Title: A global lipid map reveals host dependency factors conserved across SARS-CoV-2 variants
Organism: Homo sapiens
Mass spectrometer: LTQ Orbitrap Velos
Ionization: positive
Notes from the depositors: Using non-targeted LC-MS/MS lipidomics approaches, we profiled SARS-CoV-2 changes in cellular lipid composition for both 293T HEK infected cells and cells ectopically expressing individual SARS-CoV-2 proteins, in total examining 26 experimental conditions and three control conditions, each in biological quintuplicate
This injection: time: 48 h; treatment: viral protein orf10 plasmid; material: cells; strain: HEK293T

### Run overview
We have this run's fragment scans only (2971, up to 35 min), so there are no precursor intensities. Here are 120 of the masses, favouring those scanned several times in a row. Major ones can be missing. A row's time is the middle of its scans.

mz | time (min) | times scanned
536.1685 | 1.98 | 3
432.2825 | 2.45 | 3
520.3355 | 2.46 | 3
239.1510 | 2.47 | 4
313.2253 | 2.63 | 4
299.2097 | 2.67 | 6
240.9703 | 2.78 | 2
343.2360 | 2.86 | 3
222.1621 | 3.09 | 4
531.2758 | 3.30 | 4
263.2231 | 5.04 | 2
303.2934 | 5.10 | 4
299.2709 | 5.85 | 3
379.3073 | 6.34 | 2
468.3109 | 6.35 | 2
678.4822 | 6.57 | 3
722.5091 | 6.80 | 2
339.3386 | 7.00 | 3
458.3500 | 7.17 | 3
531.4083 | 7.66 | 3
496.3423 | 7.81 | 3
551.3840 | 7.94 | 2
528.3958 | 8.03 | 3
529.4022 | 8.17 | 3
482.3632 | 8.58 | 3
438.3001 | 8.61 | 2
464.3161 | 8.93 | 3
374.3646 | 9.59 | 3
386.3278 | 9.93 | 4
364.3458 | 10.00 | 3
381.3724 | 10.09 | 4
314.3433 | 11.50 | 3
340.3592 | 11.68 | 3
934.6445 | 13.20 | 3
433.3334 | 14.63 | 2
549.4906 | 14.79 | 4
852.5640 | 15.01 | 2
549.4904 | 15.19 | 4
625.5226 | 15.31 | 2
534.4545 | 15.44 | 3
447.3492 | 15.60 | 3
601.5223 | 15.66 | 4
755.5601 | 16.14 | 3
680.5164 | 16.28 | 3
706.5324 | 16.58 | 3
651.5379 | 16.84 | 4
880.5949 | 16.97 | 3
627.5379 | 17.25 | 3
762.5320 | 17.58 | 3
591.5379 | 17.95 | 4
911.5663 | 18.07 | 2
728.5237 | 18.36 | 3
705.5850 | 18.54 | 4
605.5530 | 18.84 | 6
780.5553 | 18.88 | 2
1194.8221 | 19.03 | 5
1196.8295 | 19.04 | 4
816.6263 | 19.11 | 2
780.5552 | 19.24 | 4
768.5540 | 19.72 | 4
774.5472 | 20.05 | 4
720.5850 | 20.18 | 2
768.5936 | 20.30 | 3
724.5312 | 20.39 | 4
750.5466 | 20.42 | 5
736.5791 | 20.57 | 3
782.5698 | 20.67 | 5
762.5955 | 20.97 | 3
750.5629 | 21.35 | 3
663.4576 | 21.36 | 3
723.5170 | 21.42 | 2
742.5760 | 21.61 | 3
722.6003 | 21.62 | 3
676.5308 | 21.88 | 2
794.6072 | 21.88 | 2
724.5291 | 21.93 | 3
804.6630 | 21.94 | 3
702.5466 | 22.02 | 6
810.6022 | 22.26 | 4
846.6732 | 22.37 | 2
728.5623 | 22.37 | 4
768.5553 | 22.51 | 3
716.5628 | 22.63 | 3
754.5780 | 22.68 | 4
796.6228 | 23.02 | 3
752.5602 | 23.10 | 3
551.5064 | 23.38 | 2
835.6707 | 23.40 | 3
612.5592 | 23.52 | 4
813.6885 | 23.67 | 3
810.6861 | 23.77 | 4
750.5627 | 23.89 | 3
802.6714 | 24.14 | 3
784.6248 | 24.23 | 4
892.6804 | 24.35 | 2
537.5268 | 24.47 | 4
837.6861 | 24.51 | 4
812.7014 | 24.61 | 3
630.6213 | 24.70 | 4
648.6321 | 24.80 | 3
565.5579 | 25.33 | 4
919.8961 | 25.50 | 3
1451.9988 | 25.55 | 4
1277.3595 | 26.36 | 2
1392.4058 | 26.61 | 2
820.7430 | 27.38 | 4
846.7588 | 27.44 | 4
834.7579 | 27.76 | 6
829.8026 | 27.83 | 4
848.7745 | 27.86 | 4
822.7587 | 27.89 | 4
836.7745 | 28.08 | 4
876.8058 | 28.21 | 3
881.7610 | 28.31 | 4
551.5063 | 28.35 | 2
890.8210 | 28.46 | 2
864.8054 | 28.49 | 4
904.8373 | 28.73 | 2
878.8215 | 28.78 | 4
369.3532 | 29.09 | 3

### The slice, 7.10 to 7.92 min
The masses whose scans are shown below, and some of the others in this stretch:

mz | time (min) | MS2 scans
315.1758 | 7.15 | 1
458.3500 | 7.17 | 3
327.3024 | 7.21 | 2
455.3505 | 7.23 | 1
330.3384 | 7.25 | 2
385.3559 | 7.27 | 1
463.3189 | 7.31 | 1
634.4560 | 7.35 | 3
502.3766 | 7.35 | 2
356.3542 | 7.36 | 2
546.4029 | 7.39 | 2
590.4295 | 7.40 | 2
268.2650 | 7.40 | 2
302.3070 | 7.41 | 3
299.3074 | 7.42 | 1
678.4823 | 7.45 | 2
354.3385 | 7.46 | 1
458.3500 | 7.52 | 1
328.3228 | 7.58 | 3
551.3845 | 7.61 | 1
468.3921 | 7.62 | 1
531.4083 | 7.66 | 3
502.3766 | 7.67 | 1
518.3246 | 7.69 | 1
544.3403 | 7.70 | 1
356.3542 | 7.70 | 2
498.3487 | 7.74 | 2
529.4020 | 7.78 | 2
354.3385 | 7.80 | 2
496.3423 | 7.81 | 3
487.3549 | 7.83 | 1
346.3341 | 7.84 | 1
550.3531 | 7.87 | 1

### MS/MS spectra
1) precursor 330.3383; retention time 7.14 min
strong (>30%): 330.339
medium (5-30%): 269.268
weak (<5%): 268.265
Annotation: Best ion formula, uncertain: C20H44NO2+. This scan alone may not settle the call.

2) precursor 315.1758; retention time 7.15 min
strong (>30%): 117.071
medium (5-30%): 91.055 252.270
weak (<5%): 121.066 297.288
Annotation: Ranked ion formulas (unconfirmed): C23H23O+, score 0.82. Assuming C23H23O+: fragments: 117.071 C9H9+, 91.055 C7H7+. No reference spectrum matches.

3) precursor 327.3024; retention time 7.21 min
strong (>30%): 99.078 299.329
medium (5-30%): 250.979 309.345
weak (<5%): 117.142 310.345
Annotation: The ion is C19H39N2O2+. This scan alone may not settle the call. Some main peaks are unassigned, so the spectrum may be mixed.

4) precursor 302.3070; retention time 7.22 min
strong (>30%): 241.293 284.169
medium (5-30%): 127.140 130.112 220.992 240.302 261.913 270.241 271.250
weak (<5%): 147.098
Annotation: Best ion formula, uncertain: C18H40NO2+. Some main peaks are unassigned, so the spectrum may be mixed.

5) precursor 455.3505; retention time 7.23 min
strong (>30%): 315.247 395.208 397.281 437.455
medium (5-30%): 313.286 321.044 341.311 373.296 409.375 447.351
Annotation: Best ion formula, uncertain: C25H47N2O5+. This scan alone may not settle the call. Some main peaks are unassigned, so the spectrum may be mixed.

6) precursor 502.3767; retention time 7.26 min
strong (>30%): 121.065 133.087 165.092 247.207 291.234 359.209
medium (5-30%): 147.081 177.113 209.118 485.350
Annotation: [M+NH4]+ of C27H48O7; a weak lead is CCCCCCCCCc1ccc(OCCOCCOCCOCCOCCOCCO)cc1 or something close to it.
Ranked candidates for C27H48O7 [M+NH4]+:
CCCCCCCCCc1ccc(OCCOCCOCCOCCOCCOCCO)cc1 (0.37)
CCCCCCC(C)(C)c1ccc(OCCOCCOCCOCCOCCOCCO)cc1 (0.29)
CCC(C)CCC(CC)c1ccc(OCCOCCOCCOCCOCCOCCO)cc1 (0.04)
something else (0.30)
Annotated peaks:
121.065 = C8H9O+
147.081 = C10H11O+
165.092 = C10H13O2+
209.118 = C12H17O3+
247.207 = C17H27O+
359.209 = C18H31O7+ (C9H21N lost)
485.350 = C27H49O7+ (NH3 lost)

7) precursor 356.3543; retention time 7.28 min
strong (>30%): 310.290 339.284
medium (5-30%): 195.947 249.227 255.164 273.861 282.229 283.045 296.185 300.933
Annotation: Best ion formula, uncertain: C22H46NO2+. Some main peaks are unassigned, so the spectrum may be mixed.

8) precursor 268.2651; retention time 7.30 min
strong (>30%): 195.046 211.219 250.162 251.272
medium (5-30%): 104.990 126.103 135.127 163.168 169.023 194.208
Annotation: Best ion formula, uncertain: C17H34NO+. This scan alone may not settle the call. Some main peaks are unassigned, so the spectrum may be mixed.

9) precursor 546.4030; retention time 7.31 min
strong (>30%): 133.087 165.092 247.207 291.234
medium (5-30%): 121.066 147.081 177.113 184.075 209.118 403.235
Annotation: [M+NH4]+ of C29H52O8; a weak lead is CCCCCCCCCc1ccc(OCCOCCOCCOCCOCCOCCOCCO)cc1 or something close to it.
Ranked candidates for C29H52O8 [M+NH4]+:
CCCCCCCCCc1ccc(OCCOCCOCCOCCOCCOCCOCCO)cc1 (0.21)
CCCCCCC(C)(C)c1ccc(OCCOCCOCCOCCOCCOCCOCCO)cc1 (0.17)
something else (0.62)
Annotated peaks:
121.066 = C8H9O+
147.081 = C10H11O+
165.092 = C10H13O2+
209.118 = C12H17O3+
247.207 = C17H27O+
291.234 = C19H31O2+
403.235 = C20H35O8+ (C9H21N lost)

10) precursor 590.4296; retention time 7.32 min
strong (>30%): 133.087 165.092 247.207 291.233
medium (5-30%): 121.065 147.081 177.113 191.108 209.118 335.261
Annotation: [M+NH4]+ of C31H56O9; a weak lead is CCCCCCCCCc1ccc(OCCOCCOCCOCCOCCOCCOCCOCCO)cc1 or something close to it.
Ranked candidates for C31H56O9 [M+NH4]+:
CCCCCCCCCc1ccc(OCCOCCOCCOCCOCCOCCOCCOCCO)cc1 (0.29)
CCC(C)CCC(CC)c1ccc(OCCOCCOCCOCCOCCOCCOCCOCCO)cc1 (0.04)
CCCCCCC(C)(C)c1ccc(OCCOCCOCCOCCOCCOCCOCCOCCO)cc1 (0.04)
CCCCC(CCCC)c1ccc(OCCOCCOCCOCCOCCOCCOCCOCCO)cc1 (0.03)
something else (0.60)
Annotated peaks:
121.065 = C8H9O+
147.081 = C10H11O+
165.092 = C10H13O2+
191.108 = C12H15O2+
209.118 = C12H17O3+
247.207 = C17H27O+
291.233 = C19H31O2+

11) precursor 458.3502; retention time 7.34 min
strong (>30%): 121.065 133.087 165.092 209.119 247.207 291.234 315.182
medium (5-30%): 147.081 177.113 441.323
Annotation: Ion C25H48NO6+, likely [M+NH4]+ of C25H44O6; structure open.
Ranked candidates for C25H44O6 [M+NH4]+:
CCCCCCC(C)(C)c1ccc(OCCOCCOCCOCCOCCO)cc1 (0.43)
CCCCCCCCCc1ccc(OCCOCCOCCOCCOCCO)cc1 (0.11)
CCCCCC(C)(CC)c1ccc(OCCOCCOCCOCCOCCO)cc1 (0.04)
CCC(C)CCC(CC)c1ccc(OCCOCCOCCOCCOCCO)cc1 (0.04)
something else (0.38)
Annotated peaks:
121.065 = C8H9O+
147.081 = C10H11O+
165.092 = C10H13O2+
209.119 = C12H17O3+
247.207 = C17H27O+
315.182 = C16H27O6+ (C9H21N lost)
441.323 = C25H45O6+ (NH3 lost)

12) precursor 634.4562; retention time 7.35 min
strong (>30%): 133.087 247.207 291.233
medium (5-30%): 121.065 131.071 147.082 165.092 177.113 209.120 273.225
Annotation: [M+NH4]+ of C33H60O10: Nonoxynol-9, CCCCCCCCCc1ccc(OCCOCCOCCOCCOCCOCCOCCOCCOCCO)cc1, or an isomer much like it.
Ranked candidates for C33H60O10 [M+NH4]+:
Nonoxynol-9, CCCCCCCCCc1ccc(OCCOCCOCCOCCOCCOCCOCCOCCOCCO)cc1 (0.38)
CCC(C)CC(C)(CC)c1ccc(OCCOCCOCCOCCOCCOCCOCCOCCOCCO)cc1 (0.06)
CCC(C)CCC(CC)c1ccc(OCCOCCOCCOCCOCCOCCOCCOCCOCCO)cc1 (0.05)
CCCCCCC(C)(C)c1ccc(OCCOCCOCCOCCOCCOCCOCCOCCOCCO)cc1 (0.04)
something else (0.47)
Annotated peaks:
121.065 = C8H9O+
131.071 = C6H11O3+
133.087 = C6H13O3+
147.082 = C10H11O+
165.092 = C10H13O2+
177.113 = C8H17O4+
247.207 = C17H27O+
291.233 = C19H31O2+

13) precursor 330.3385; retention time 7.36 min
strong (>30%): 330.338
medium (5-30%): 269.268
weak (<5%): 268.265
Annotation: The ion is C20H44NO2+. This scan alone may not settle the call.

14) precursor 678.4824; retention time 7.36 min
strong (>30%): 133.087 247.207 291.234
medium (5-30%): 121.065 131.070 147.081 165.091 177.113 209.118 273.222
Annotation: [M+NH4]+ of C35H64O11; a weak lead is CCCCCCCCCc1ccc(OCCOCCOCCOCCOCCOCCOCCOCCOCCOCCO)cc1 or something close to it.
Ranked candidates for C35H64O11 [M+NH4]+:
CCCCCCCCCc1ccc(OCCOCCOCCOCCOCCOCCOCCOCCOCCOCCO)cc1 (0.34)
CC(C)CC(C)CC(C)c1ccc(OCCOCCOCCOCCOCCOCCOCCOCCOCCOCCO)cc1 (0.06)
CCC(C)CCC(CC)c1ccc(OCCOCCOCCOCCOCCOCCOCCOCCOCCOCCO)cc1 (0.06)
CCCCCCC(C)(C)c1ccc(OCCOCCOCCOCCOCCOCCOCCOCCOCCOCCO)cc1 (0.04)
CC(C)CCCCCCc1ccc(OCCOCCOCCOCCOCCOCCOCCOCCOCCOCCO)cc1 (0.03)
something else (0.47)
Annotated peaks:
121.065 = C8H9O+
131.070 = C6H11O3+
133.087 = C6H13O3+
147.081 = C10H11O+
165.091 = C10H13O2+
177.113 = C8H17O4+
209.118 = C12H17O3+
247.207 = C17H27O+
273.222 = C19H29O+
291.234 = C19H31O2+

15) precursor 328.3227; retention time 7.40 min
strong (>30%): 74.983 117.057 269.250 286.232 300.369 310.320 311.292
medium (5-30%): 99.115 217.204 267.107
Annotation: The ion is C20H42NO2+. Some main peaks are unassigned, so the spectrum may be mixed.

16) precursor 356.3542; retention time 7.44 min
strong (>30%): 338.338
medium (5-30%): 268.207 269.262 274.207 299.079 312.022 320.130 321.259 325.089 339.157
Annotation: Best ion formula, uncertain: C22H46NO2+.

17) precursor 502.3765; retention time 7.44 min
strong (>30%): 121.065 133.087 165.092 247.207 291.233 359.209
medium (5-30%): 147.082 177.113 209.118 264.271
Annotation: [M+NH4]+ of C27H48O7; a weak lead is CCCCCCCCCc1ccc(OCCOCCOCCOCCOCCOCCO)cc1 or something close to it. Class: Benzene and substituted derivatives.
Ranked candidates for C27H48O7 [M+NH4]+:
CCCCCCCCCc1ccc(OCCOCCOCCOCCOCCOCCO)cc1 (0.37)
CCCCCCC(C)(C)c1ccc(OCCOCCOCCOCCOCCOCCO)cc1 (0.29)
CCC(C)CCC(CC)c1ccc(OCCOCCOCCOCCOCCOCCO)cc1 (0.04)
something else (0.30)
Annotated peaks:
121.065 = C8H9O+
147.082 = C10H11O+
165.092 = C10H13O2+
209.118 = C12H17O3+
247.207 = C17H27O+
264.271 = C18H34N+
359.209 = C18H31O7+ (C9H21N lost)

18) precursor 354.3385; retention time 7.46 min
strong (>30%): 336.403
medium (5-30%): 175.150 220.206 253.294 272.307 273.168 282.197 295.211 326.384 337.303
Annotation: Best ion formula, uncertain: C22H44NO2+. Some main peaks are unassigned, so the spectrum may be mixed.

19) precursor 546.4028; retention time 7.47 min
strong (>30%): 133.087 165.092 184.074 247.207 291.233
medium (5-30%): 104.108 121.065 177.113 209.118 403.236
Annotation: By mass alone: 165.092 C10H13O2+, 133.087 C6H13O3+, 121.065 C8H9O+, 104.108 C5H14NO+. Formula: undetermined. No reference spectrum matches.

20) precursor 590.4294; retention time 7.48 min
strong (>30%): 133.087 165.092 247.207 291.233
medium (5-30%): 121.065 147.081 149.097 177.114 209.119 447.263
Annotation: [M+NH4]+ of C31H56O9; a weak lead is CCCCCCCCCc1ccc(OCCOCCOCCOCCOCCOCCOCCOCCO)cc1 or something close to it.
Ranked candidates for C31H56O9 [M+NH4]+:
CCCCCCCCCc1ccc(OCCOCCOCCOCCOCCOCCOCCOCCO)cc1 (0.29)
CCC(C)CCC(CC)c1ccc(OCCOCCOCCOCCOCCOCCOCCOCCO)cc1 (0.04)
CCCCCCC(C)(C)c1ccc(OCCOCCOCCOCCOCCOCCOCCOCCO)cc1 (0.04)
CCCCC(CCCC)c1ccc(OCCOCCOCCOCCOCCOCCOCCOCCO)cc1 (0.03)
something else (0.60)
Annotated peaks:
121.065 = C8H9O+
147.081 = C10H11O+
149.097 = C10H13O+
165.092 = C10H13O2+
209.119 = C12H17O3+
247.207 = C17H27O+
291.233 = C19H31O2+
447.263 = C22H39O9+ (C9H21N lost)

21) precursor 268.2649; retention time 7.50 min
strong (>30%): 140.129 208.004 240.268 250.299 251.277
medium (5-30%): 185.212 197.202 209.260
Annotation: Best ion formula, uncertain: C17H34NO+. This scan alone may not settle the call. Some main peaks are unassigned, so the spectrum may be mixed.

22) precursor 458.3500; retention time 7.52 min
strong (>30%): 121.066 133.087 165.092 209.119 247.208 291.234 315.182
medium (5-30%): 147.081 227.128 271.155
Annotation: Ion C25H48NO6+, likely [M+NH4]+ of C25H44O6; structure open.
Ranked candidates for C25H44O6 [M+NH4]+:
CCCCCCC(C)(C)c1ccc(OCCOCCOCCOCCOCCO)cc1 (0.43)
CCCCCCCCCc1ccc(OCCOCCOCCOCCOCCO)cc1 (0.11)
CCCCCC(C)(CC)c1ccc(OCCOCCOCCOCCOCCO)cc1 (0.04)
CCC(C)CCC(CC)c1ccc(OCCOCCOCCOCCOCCO)cc1 (0.04)
something else (0.38)
Annotated peaks:
121.066 = C8H9O+
147.081 = C10H11O+
165.092 = C10H13O2+
209.119 = C12H17O3+
247.208 = C17H27O+
271.155 = C14H23O5+ (C11H25NO lost)
315.182 = C16H27O6+ (C9H21N lost)

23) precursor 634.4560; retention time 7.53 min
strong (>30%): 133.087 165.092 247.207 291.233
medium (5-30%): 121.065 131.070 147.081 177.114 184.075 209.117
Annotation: [M+NH4]+ of C33H60O10: Nonoxynol-9, CCCCCCCCCc1ccc(OCCOCCOCCOCCOCCOCCOCCOCCOCCO)cc1, or an isomer much like it.
Ranked candidates for C33H60O10 [M+NH4]+:
Nonoxynol-9, CCCCCCCCCc1ccc(OCCOCCOCCOCCOCCOCCOCCOCCOCCO)cc1 (0.37)
CCC(C)CC(C)(CC)c1ccc(OCCOCCOCCOCCOCCOCCOCCOCCOCCO)cc1 (0.06)
CCC(C)CCC(CC)c1ccc(OCCOCCOCCOCCOCCOCCOCCOCCOCCO)cc1 (0.05)
CCCCCCC(C)(C)c1ccc(OCCOCCOCCOCCOCCOCCOCCOCCOCCO)cc1 (0.04)
something else (0.48)
Annotated peaks:
121.065 = C8H9O+
131.070 = C6H11O3+
133.087 = C6H13O3+
147.081 = C10H11O+
165.092 = C10H13O2+
177.114 = C8H17O4+
247.207 = C17H27O+
291.233 = C19H31O2+

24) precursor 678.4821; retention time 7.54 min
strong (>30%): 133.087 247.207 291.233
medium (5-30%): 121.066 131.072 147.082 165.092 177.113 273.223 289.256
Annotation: [M+NH4]+ of C35H64O11; a weak lead is CCCCCCCCCc1ccc(OCCOCCOCCOCCOCCOCCOCCOCCOCCOCCO)cc1 or something close to it. Class: Phenol ethers.
Ranked candidates for C35H64O11 [M+NH4]+:
CCCCCCCCCc1ccc(OCCOCCOCCOCCOCCOCCOCCOCCOCCOCCO)cc1 (0.34)
CC(C)CC(C)CC(C)c1ccc(OCCOCCOCCOCCOCCOCCOCCOCCOCCOCCO)cc1 (0.06)
CCC(C)CCC(CC)c1ccc(OCCOCCOCCOCCOCCOCCOCCOCCOCCOCCO)cc1 (0.06)
CCCCCCC(C)(C)c1ccc(OCCOCCOCCOCCOCCOCCOCCOCCOCCOCCO)cc1 (0.04)
CC(C)CCCCCCc1ccc(OCCOCCOCCOCCOCCOCCOCCOCCOCCOCCO)cc1 (0.03)
something else (0.47)
Annotated peaks:
121.066 = C8H9O+
133.087 = C6H13O3+
165.092 = C10H13O2+
177.113 = C8H17O4+
247.207 = C17H27O+
273.223 = C19H29O+
291.233 = C19H31O2+

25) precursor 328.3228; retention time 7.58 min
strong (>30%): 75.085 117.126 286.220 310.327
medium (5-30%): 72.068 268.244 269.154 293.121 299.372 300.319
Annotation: Best ion formula, uncertain: C20H42NO2+. Some main peaks are unassigned, so the spectrum may be mixed.

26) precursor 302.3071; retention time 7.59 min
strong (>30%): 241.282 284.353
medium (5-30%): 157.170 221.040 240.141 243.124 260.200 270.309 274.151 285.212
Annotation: Best ion formula, uncertain: C18H40NO2+. Some main peaks are unassigned, so the spectrum may be mixed.

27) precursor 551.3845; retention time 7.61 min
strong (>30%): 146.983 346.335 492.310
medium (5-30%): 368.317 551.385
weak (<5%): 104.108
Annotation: Best ion formula, uncertain: C32H52N2NaO4+. Another ion of the same compound would help confirm this.

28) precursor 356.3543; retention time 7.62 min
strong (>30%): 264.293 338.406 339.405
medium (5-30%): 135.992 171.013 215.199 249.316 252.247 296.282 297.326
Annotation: Best ion formula, uncertain: C22H46NO2+. Some main peaks are unassigned, so the spectrum may be mixed.

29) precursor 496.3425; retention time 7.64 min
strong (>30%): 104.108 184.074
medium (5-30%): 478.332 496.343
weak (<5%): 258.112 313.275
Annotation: Lipid: LPC 16:0 (C24H50NO7P, [M+H]+).
Annotated peaks:
104.108 = C5H14NO+
184.074 = C5H15NO4P+
478.332 = C24H49NO6P+ (H2O lost)
496.343 = C24H51NO7P+ (precursor)

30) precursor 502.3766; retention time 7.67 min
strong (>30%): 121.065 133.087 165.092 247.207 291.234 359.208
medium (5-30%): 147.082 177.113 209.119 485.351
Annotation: [M+NH4]+ of C27H48O7; a weak lead is CCCCCCCCCc1ccc(OCCOCCOCCOCCOCCOCCO)cc1 or something close to it.
Ranked candidates for C27H48O7 [M+NH4]+:
CCCCCCCCCc1ccc(OCCOCCOCCOCCOCCOCCO)cc1 (0.37)
CCCCCCC(C)(C)c1ccc(OCCOCCOCCOCCOCCOCCO)cc1 (0.29)
CCC(C)CCC(CC)c1ccc(OCCOCCOCCOCCOCCOCCO)cc1 (0.04)
something else (0.30)
Annotated peaks:
121.065 = C8H9O+
147.082 = C10H11O+
165.092 = C10H13O2+
209.119 = C12H17O3+
247.207 = C17H27O+
359.208 = C18H31O7+ (C9H21N lost)
485.351 = C27H49O7+ (NH3 lost)

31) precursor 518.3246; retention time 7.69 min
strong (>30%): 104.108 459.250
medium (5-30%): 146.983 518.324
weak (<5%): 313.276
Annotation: Likely the lipid LPC 16:0 (C24H50NO7P, [M+Na]+).
Annotated peaks:
104.108 = C5H14NO+
146.983 = C2H5NaO4P+
313.276 = C19H37O3+
459.250 = C21H41NaO7P+ (C3H9N lost)
518.324 = C24H50NNaO7P+ (precursor)

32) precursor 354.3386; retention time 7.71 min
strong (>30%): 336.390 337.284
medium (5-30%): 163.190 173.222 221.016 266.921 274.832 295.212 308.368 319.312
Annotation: Best ion formula, uncertain: C22H44NO2+. Some main peaks are unassigned, so the spectrum may be mixed.

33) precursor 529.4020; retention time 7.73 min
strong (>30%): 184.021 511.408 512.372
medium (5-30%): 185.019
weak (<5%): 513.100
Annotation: Best ion formula, uncertain: C32H53N2O4+. This scan alone may not settle the call. Some main peaks are unassigned, so the spectrum may be mixed.

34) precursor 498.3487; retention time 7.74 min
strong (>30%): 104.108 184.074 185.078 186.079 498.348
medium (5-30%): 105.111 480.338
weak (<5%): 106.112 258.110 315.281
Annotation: The ion is C24H51NO7P+. What was isolated is the M+2 isotope of that ion.

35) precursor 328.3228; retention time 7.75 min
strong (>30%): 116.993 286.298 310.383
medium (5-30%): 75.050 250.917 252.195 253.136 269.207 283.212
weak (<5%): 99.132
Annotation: Best ion formula, uncertain: C20H42NO2+. Some main peaks are unassigned, so the spectrum may be mixed.

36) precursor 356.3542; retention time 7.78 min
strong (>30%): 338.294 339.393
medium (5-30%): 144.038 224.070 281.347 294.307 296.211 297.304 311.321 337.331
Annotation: Best ion formula, uncertain: C22H46NO2+. Some main peaks are unassigned, so the spectrum may be mixed.

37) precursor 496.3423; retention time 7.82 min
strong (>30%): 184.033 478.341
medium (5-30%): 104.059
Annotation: Best ion formula, uncertain: C24H51NO7P+. This scan alone may not settle the call. Some main peaks are unassigned, so the spectrum may be mixed.

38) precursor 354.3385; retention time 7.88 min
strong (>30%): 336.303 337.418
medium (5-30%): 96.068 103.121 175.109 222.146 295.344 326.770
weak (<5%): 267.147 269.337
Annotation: The ion is C22H44NO2+.

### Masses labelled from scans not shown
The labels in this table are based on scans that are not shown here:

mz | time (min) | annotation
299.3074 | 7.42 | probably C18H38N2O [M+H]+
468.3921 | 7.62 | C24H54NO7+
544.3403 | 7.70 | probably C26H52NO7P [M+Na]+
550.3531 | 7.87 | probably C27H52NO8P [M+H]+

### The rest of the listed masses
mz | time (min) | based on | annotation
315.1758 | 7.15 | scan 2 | unlabelled
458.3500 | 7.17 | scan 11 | probably C25H44O6 [M+NH4]+
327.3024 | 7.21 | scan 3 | probably C19H39N2O2+ (the spectrum may be mixed)
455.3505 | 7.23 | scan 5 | tentatively C25H47N2O5+ (the spectrum may be mixed)
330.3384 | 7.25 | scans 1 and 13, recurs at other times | tentatively C20H44NO2+ (perhaps background, or a peak's tail)
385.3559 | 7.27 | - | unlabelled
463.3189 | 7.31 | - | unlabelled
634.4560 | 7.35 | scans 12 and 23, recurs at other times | Nonoxynol-9 or an isomer, C33H60O10 [M+NH4]+, usually a lab contaminant (perhaps background, or a peak's tail)
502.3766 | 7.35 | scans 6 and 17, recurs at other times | tentatively CCCCCCCCCc1ccc(OCCOCCOCCOCCOCCOCCO)cc1 or an isomer, C27H48O7 [M+NH4]+, usually a lab contaminant (perhaps background, or a peak's tail)
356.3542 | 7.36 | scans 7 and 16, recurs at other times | tentatively C22H46NO2+ (the spectrum may be mixed) (perhaps background, or a peak's tail)
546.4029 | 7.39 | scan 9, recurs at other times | tentatively CCCCCCCCCc1ccc(OCCOCCOCCOCCOCCOCCOCCO)cc1 or an isomer, C29H52O8 [M+NH4]+, usually a lab contaminant (perhaps background, or a peak's tail)
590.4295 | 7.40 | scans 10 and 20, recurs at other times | tentatively CCCCCCCCCc1ccc(OCCOCCOCCOCCOCCOCCOCCOCCO)cc1 or an isomer, C31H56O9 [M+NH4]+, usually a lab contaminant (perhaps background, or a peak's tail)
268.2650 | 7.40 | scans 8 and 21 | tentatively C17H34NO+ (the spectrum may be mixed)
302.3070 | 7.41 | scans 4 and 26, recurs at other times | tentatively C18H40NO2+ (the spectrum may be mixed) (perhaps background, or a peak's tail)
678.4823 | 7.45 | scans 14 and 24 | tentatively CCCCCCCCCc1ccc(OCCOCCOCCOCCOCCOCCOCCOCCOCCOCCO)cc1 or an isomer, C35H64O11 [M+NH4]+, usually a lab contaminant
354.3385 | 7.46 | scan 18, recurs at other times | tentatively C22H44NO2+ (the spectrum may be mixed) (perhaps background, or a peak's tail)
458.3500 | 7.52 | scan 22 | probably C25H44O6 [M+NH4]+
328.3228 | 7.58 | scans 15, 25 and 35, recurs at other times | probably C20H42NO2+ (the spectrum may be mixed) (perhaps background, or a peak's tail)
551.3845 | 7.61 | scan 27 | tentatively C32H52N2NaO4+
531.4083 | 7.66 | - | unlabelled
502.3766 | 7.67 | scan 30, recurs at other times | tentatively CCCCCCCCCc1ccc(OCCOCCOCCOCCOCCOCCO)cc1 or an isomer, C27H48O7 [M+NH4]+, usually a lab contaminant (perhaps background, or a peak's tail)
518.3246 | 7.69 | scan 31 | likely LPC 16:0, C24H50NO7P [M+Na]+
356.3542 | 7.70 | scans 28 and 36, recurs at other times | tentatively C22H46NO2+ (the spectrum may be mixed) (perhaps background, or a peak's tail)
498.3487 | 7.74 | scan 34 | perhaps an isotope peak of C24H51NO7P+
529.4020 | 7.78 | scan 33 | tentatively C32H53N2O4+ (the spectrum may be mixed)
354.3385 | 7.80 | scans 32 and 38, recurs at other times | tentatively C22H44NO2+ (the spectrum may be mixed) (perhaps background, or a peak's tail)
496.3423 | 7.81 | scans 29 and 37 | LPC 16:0, C24H50NO7P [M+H]+
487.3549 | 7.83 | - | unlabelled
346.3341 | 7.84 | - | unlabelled